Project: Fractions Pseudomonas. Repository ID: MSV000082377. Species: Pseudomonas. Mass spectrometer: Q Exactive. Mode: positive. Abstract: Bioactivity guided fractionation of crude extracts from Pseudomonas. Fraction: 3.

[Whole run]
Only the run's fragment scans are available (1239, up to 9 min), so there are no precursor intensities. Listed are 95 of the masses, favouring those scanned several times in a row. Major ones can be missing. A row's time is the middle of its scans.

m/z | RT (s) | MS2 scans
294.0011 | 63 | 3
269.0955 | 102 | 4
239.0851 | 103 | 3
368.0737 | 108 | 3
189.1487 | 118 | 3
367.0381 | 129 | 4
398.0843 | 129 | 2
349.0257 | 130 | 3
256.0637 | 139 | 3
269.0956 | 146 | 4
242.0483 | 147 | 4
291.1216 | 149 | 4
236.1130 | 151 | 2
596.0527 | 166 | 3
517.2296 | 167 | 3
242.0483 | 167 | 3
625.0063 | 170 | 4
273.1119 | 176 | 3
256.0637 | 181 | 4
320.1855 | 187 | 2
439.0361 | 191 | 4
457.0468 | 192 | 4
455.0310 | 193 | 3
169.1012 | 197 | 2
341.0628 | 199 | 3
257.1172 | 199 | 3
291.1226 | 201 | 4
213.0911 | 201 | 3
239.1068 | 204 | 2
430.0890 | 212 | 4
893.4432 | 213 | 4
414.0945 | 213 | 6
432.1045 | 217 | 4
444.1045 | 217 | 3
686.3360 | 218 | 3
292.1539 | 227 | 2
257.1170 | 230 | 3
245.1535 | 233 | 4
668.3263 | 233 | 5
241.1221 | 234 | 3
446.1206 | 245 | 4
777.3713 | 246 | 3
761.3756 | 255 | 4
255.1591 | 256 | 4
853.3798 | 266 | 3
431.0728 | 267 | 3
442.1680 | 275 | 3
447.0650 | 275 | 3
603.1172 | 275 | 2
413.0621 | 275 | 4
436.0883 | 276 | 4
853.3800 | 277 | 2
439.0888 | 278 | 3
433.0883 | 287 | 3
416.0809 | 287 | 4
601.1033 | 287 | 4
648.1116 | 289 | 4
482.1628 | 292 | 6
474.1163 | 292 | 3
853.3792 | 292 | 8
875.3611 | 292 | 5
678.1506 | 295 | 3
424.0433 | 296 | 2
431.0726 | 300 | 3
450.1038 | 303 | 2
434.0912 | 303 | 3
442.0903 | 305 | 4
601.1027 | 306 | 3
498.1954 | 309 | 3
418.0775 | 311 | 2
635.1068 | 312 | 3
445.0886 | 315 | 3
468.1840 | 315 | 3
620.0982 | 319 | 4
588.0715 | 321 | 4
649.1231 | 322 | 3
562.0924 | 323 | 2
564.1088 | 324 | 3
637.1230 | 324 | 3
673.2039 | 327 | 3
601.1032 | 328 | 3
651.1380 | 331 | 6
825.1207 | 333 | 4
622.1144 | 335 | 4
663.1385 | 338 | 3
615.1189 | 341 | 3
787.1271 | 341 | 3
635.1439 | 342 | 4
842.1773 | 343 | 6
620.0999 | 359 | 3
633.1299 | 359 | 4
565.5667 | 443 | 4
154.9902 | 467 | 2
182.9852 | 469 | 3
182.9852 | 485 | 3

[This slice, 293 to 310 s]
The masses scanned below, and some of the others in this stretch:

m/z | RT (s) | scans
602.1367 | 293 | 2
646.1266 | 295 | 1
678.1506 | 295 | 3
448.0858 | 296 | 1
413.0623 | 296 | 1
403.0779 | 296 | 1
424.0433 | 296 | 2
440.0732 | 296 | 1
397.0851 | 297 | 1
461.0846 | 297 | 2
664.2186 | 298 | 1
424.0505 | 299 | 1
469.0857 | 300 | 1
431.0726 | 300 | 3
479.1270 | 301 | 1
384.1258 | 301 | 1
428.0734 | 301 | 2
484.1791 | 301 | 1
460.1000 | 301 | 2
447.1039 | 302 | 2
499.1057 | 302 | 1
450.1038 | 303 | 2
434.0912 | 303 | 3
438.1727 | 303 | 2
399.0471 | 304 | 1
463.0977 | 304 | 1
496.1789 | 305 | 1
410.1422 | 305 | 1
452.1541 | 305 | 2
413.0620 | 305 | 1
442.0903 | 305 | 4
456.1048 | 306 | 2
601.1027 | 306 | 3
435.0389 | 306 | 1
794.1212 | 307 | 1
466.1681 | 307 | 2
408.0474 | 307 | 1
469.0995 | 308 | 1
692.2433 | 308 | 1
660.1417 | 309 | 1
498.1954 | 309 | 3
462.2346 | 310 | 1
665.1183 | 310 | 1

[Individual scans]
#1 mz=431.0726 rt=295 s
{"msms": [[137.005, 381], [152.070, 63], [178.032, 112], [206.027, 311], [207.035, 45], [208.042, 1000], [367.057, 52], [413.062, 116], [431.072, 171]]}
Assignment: Ion C20H19N2O5S2+, likely [M+H]+ of C20H18N2O5S2; structure open. (p = 0.91).
Assigned peaks: 431.072 precursor | 413.062 C20H17N2O4S2+ | 367.057 C19H15N2O2S2+ | 208.042 C10H10NO2S+ | 206.027 C10H8NO2S+ | 178.032 C9H8NOS+ | 152.070 C8H10NO2+ | 137.005 C7H5OS+

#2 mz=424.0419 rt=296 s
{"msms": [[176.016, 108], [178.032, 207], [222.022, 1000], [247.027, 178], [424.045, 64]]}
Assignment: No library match. Tentative formulas, best first: C20H14N3O4S2+, score 0.19.

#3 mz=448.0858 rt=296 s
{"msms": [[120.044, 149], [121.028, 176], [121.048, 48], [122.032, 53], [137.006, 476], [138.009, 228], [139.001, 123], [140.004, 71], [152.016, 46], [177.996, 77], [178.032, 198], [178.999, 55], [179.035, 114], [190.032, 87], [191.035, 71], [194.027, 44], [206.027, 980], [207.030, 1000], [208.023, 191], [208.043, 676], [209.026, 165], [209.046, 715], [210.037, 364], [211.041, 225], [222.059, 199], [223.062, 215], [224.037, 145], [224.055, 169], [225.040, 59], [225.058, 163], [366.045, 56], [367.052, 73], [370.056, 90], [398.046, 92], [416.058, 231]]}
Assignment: Tentative composition C21H22NO6S2+. A better scan would help confirm this. (p = 0.51).
Assigned peaks: 370.056 C19H16NO3S2+ | 366.045 C16H16NO5S2+ | 225.058 C11H13O3S+ | 224.037 C10H10NO3S+ | 223.062 C12H15S2+ | 222.059 C11H12NO2S+ | 210.037 C13H8NS+ | 209.046 C11H13S2+ | 209.026 C10H9O3S+ | 208.043 C10H10NO2S+ | 208.023 C9H6NO5+ | 207.030 C11H11S2+ | 206.027 C10H8NO2S+ | 194.027 C9H8NO2S+ | 190.032 C10H8NOS+ | 178.999 C9H7S2+ | 178.032 C9H8NOS+ | 152.016 C7H6NOS+ | 137.006 C7H5OS+ | 121.028 C7H5O2+ | 120.044 C7H6NO+

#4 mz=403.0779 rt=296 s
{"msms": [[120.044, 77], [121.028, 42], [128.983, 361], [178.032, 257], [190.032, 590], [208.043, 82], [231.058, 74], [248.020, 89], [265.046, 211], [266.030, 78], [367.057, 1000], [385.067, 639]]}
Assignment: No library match. Tentative formulas, best first: C19H19N2O4S2+, score 0.59. The first would be C19H18N2O4S2 as [M+H]+. Assuming C19H19N2O4S2+: fragment formulas: 385.067 C19H17N2O3S2+, 367.057 C19H15N2O2S2+, 266.030 C12H12NO2S2+, 265.046 C12H13N2OS2+, 248.020 C12H10NOS2+, 231.058 C12H11N2OS+, 208.043 C10H10NO2S+, 190.032 C10H8NOS+, 178.032 C9H8NOS+, 128.983 C5H5S2+, 121.028 C7H5O2+, 120.044 C7H6NO+. Losses from the precursor: H2O to 385.067, 2 H2O to 367.057.

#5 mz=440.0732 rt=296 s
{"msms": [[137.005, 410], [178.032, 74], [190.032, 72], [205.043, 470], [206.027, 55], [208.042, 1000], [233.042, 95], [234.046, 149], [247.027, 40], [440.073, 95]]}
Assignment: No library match. Tentative formulas, best first: C21H18N3O4S2+, score 0.62. The first would be C21H17N3O4S2 as [M+H]+. Assuming C21H18N3O4S2+: assigned product ions: 208.042 C10H10NO2S+, 206.027 C10H8NO2S+, 205.043 C10H9N2OS+, 190.032 C10H8NOS+, 178.032 C9H8NOS+, 137.005 C7H5OS+.

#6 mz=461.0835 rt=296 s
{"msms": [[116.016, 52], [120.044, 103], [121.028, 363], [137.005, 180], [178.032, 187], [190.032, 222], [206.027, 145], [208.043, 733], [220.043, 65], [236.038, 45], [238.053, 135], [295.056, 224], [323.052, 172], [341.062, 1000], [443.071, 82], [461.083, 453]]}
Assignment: Tentative composition C21H21N2O6S2+. (p = 0.53).
Assigned peaks: 461.083 precursor | 443.071 C21H19N2O5S2+ | 341.062 C14H17N2O4S2+ | 323.052 C14H15N2O3S2+ | 295.056 C13H15N2O2S2+ | 238.053 C11H12NO3S+ | 236.038 C11H10NO3S+ | 220.043 C11H10NO2S+ | 208.043 C10H10NO2S+ | 206.027 C10H8NO2S+ | 190.032 C10H8NOS+ | 178.032 C9H8NOS+ | 137.005 C7H5OS+ | 121.028 C7H5O2+ | 120.044 C7H6NO+ | 116.016 C4H6NOS+

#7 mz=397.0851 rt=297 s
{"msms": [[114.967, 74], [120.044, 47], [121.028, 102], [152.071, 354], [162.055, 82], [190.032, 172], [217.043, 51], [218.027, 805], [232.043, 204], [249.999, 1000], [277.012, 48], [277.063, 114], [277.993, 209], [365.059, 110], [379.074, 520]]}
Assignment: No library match. Tentative formulas, best first: C14H18N2NaO10+, score 0.86; C12H21N4O7S2+, score 0.13. The first would be C14H18N2O10 as [M+Na]+. Assuming C14H18N2NaO10+: fragments: 379.074 C14H16N2NaO9+, 365.059 C13H14N2NaO9+, 277.063 C7H14N2NaO8+, 232.043 C6H11NNaO7+, 218.027 C5H9NNaO7+, 217.043 C5H10N2NaO6+, 190.032 C4H9NNaO6+, 162.055 C9H8NO2+, 152.071 C8H10NO2+, 121.028 C7H5O2+, 120.044 C7H6NO+. Losses from the precursor: H2O to 379.074, CH4O to 365.059.

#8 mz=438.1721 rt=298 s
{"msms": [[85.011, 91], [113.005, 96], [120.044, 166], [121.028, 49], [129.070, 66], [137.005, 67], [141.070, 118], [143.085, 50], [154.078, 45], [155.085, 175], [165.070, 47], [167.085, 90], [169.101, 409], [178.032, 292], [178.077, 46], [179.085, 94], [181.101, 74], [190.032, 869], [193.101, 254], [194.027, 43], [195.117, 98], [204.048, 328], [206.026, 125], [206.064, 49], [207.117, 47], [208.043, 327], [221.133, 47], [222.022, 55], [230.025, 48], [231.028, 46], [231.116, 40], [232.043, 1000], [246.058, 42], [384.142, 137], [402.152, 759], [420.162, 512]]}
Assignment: Composition C25H28NO4S+; not identified further. A better scan would help confirm this. (p = 0.92).
Assigned peaks: 420.162 C25H26NO3S+ | 402.152 C25H24NO2S+ | 384.142 C25H22NOS+ | 246.058 C13H12NO2S+ | 232.043 C12H10NO2S+ | 231.116 C18H15+ | 222.022 C10H8NO3S+ | 221.133 C17H17+ | 208.043 C10H10NO2S+ | 207.117 C16H15+ | 206.064 C11H12NOS+ | 206.026 C10H8NO2S+ | 204.048 C11H10NOS+ | 195.117 C15H15+ | 194.027 C9H8NO2S+ | 193.101 C15H13+ | 190.032 C10H8NOS+ | 181.101 C14H13+ | 179.085 C14H11+ | 178.032 C9H8NOS+ | 169.101 C13H13+ | 167.085 C13H11+ | 165.070 C13H9+ | 155.085 C12H11+ | 143.085 C11H11+ | 141.070 C11H9+ | 137.005 C7H5OS+ | 129.070 C10H9+ | 121.028 C7H5O2+ | 120.044 C7H6NO+ | 113.005 C5H5OS+ | 85.011 C4H5S+

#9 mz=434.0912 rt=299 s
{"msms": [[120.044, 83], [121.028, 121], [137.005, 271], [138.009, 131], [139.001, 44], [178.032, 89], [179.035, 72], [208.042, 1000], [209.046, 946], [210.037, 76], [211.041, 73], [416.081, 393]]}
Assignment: Ion C20H21N2O5S2+, likely [M+H]+ of C20H20N2O5S2; structure open. The selected precursor is its M+1 isotope peak. (p = 0.81)

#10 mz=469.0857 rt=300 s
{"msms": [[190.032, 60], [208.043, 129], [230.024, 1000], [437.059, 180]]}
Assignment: Ion C21H22N2NaO5S2+, likely [M+Na]+ of C21H22N2O5S2; structure open. This ion alone may not settle the call. (p = 0.84).
Assigned peaks: 437.059 C20H18N2NaO4S2+ | 208.043 C10H10NO2S+ | 190.032 C10H8NOS+

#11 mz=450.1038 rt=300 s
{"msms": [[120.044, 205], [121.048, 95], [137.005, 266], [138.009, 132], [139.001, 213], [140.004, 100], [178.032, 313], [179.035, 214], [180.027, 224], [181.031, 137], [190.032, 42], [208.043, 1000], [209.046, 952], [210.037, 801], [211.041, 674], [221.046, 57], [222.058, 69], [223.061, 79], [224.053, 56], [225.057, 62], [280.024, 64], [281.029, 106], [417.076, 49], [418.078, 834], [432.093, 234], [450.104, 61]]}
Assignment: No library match. No confident formula. Losses from the precursor: H2O to 432.093, CH4O to 418.078.

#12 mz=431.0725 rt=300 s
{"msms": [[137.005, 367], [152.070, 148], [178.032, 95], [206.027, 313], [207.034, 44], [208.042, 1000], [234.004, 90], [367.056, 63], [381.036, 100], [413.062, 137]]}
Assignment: Ion C20H19N2O5S2+, likely [M+H]+ of C20H18N2O5S2; structure open. (p = 0.89).
Assigned peaks: 413.062 C20H17N2O4S2+ | 381.036 C19H13N2O3S2+ | 367.056 C19H15N2O2S2+ | 234.004 C11H8NOS2+ | 208.042 C10H10NO2S+ | 206.027 C10H8NO2S+ | 178.032 C9H8NOS+ | 152.070 C8H10NO2+ | 137.005 C7H5OS+

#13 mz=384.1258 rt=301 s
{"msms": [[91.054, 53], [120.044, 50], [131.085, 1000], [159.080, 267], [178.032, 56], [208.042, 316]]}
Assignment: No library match. Tentative formulas, best first: C21H22NO4S+, score 0.74; C15H23NNaO9+, score 0.24. The first would be C21H21NO4S as [M+H]+. Assuming C21H22NO4S+: assigned product ions: 208.042 C10H10NO2S+, 178.032 C9H8NOS+, 159.080 C11H11O+, 131.085 C10H11+, 120.044 C7H6NO+, 91.054 C7H7+.

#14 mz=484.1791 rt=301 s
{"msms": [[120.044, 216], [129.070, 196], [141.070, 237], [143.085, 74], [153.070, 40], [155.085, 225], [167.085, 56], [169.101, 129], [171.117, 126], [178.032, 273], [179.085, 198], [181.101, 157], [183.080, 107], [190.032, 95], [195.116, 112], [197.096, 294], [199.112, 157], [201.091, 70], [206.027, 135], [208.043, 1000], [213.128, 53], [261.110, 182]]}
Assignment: Tentative composition C26H30NO6S+. (p = 0.56).
Assigned peaks: 213.128 C15H17O+ | 208.043 C10H10NO2S+ | 206.027 C10H8NO2S+ | 201.091 C13H13O2+ | 199.112 C14H15O+ | 197.096 C14H13O+ | 195.116 C15H15+ | 190.032 C10H8NOS+ | 183.080 C13H11O+ | 181.101 C14H13+ | 179.085 C14H11+ | 178.032 C9H8NOS+ | 171.117 C13H15+ | 169.101 C13H13+ | 167.085 C13H11+ | 155.085 C12H11+ | 153.070 C12H9+ | 143.085 C11H11+ | 141.070 C11H9+ | 129.070 C10H9+ | 120.044 C7H6NO+

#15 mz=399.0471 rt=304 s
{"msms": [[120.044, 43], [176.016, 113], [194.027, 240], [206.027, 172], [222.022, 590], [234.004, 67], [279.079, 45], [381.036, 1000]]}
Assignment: Tentative composition C19H15N2O4S2+. (p = 0.51).
Assigned peaks: 381.036 C19H13N2O3S2+ | 234.004 C11H8NOS2+ | 222.022 C10H8NO3S+ | 206.027 C10H8NO2S+ | 194.027 C9H8NO2S+ | 176.016 C9H6NOS+ | 120.044 C7H6NO+

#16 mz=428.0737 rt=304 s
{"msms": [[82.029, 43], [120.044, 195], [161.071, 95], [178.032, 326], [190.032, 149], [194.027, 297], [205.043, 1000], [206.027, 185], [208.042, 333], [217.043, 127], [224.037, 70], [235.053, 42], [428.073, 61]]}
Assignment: Ion C20H18N3O4S2+, likely [M+H]+ of C20H17N3O4S2; structure open. (p = 0.89).
Assigned peaks: 428.073 precursor | 224.037 C10H10NO3S+ | 217.043 C11H9N2OS+ | 208.042 C10H10NO2S+ | 206.027 C10H8NO2S+ | 205.043 C10H9N2OS+ | 194.027 C9H8NO2S+ | 190.032 C10H8NOS+ | 178.032 C9H8NOS+ | 161.071 C9H9N2O+ | 120.044 C7H6NO+ | 82.029 C4H4NO+

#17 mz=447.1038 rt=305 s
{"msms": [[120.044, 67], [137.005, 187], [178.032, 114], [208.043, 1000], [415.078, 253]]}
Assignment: Ion C21H23N2O5S2+, likely [M+H]+ of C21H22N2O5S2; structure open. (p = 0.99).
Assigned peaks: 415.078 C20H19N2O4S2+ | 208.043 C10H10NO2S+ | 178.032 C9H8NOS+ | 137.005 C7H5OS+ | 120.044 C7H6NO+

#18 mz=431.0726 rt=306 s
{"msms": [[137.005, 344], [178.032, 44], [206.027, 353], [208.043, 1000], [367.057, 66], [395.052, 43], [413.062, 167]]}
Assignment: Ion C20H19N2O5S2+, likely [M+H]+ of C20H18N2O5S2; structure open. (p = 0.91).
Assigned peaks: 413.062 C20H17N2O4S2+ | 395.052 C20H15N2O3S2+ | 367.057 C19H15N2O2S2+ | 208.043 C10H10NO2S+ | 206.027 C10H8NO2S+ | 178.032 C9H8NOS+ | 137.005 C7H5OS+

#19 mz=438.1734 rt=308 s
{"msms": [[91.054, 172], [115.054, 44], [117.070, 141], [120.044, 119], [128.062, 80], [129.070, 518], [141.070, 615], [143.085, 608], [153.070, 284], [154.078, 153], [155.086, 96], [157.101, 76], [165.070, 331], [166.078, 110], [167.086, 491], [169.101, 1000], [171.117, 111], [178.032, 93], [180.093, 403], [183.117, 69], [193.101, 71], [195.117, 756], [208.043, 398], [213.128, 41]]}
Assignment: Composition C25H28NO4S+; not identified further. (p = 0.96).
Assigned peaks: 213.128 C15H17O+ | 208.043 C10H10NO2S+ | 195.117 C15H15+ | 193.101 C15H13+ | 183.117 C14H15+ | 180.093 C14H12+• | 178.032 C9H8NOS+ | 171.117 C13H15+ | 169.101 C13H13+ | 167.086 C13H11+ | 166.078 C13H10+• | 165.070 C13H9+ | 157.101 C12H13+ | 155.086 C12H11+ | 154.078 C12H10+• | 153.070 C12H9+ | 143.085 C11H11+ | 141.070 C11H9+ | 129.070 C10H9+ | 120.044 C7H6NO+ | 117.070 C9H9+ | 115.054 C9H7+ | 91.054 C7H7+

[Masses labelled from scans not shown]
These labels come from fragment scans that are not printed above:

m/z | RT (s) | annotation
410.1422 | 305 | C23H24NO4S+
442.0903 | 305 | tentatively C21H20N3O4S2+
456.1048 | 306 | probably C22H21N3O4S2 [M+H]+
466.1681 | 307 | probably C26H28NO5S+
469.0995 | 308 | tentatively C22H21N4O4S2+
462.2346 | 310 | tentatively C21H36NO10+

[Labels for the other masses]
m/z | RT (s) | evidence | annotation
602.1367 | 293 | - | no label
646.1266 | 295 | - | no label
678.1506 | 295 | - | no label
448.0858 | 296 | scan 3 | tentatively C21H22NO6S2+
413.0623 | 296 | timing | probably [M+H-H2O]+ of the molecule that gives 431.0726 (C20H18N2O5S2)
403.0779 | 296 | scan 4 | no label
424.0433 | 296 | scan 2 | no label
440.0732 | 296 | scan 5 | no label
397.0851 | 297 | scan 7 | no label
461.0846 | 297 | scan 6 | tentatively C21H21N2O6S2+
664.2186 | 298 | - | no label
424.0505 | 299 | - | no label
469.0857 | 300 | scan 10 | probably C21H22N2O5S2 [M+Na]+
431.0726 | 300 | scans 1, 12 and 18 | probably C20H18N2O5S2 [M+H]+
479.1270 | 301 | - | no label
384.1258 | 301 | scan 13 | no label
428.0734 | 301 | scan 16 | probably C20H17N3O4S2 [M+H]+
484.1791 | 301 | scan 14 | tentatively C26H30NO6S+
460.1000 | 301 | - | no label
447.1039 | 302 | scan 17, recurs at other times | probably C21H22N2O5S2 [M+H]+ (perhaps background, or a peak's tail)
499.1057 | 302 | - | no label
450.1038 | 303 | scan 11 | no label
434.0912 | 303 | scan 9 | perhaps an isotope peak of C20H21N2O5S2+
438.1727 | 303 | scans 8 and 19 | probably C25H28NO4S+
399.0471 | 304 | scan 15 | tentatively C19H15N2O4S2+
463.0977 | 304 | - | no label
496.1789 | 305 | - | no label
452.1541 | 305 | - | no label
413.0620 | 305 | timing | probably [M+H-H2O]+ of the molecule that gives 431.0726 (C20H18N2O5S2)
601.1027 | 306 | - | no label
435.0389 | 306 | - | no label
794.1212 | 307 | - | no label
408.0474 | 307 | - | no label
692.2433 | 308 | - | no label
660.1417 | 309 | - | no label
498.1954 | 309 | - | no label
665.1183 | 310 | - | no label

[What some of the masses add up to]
- At 300 s, 3 masses probably come from one molecule, C20H18N2O5S2: 431.0726 [M+H]+, 413.0620 [M+H-H2O]+ and 413.0623 [M+H-H2O]+.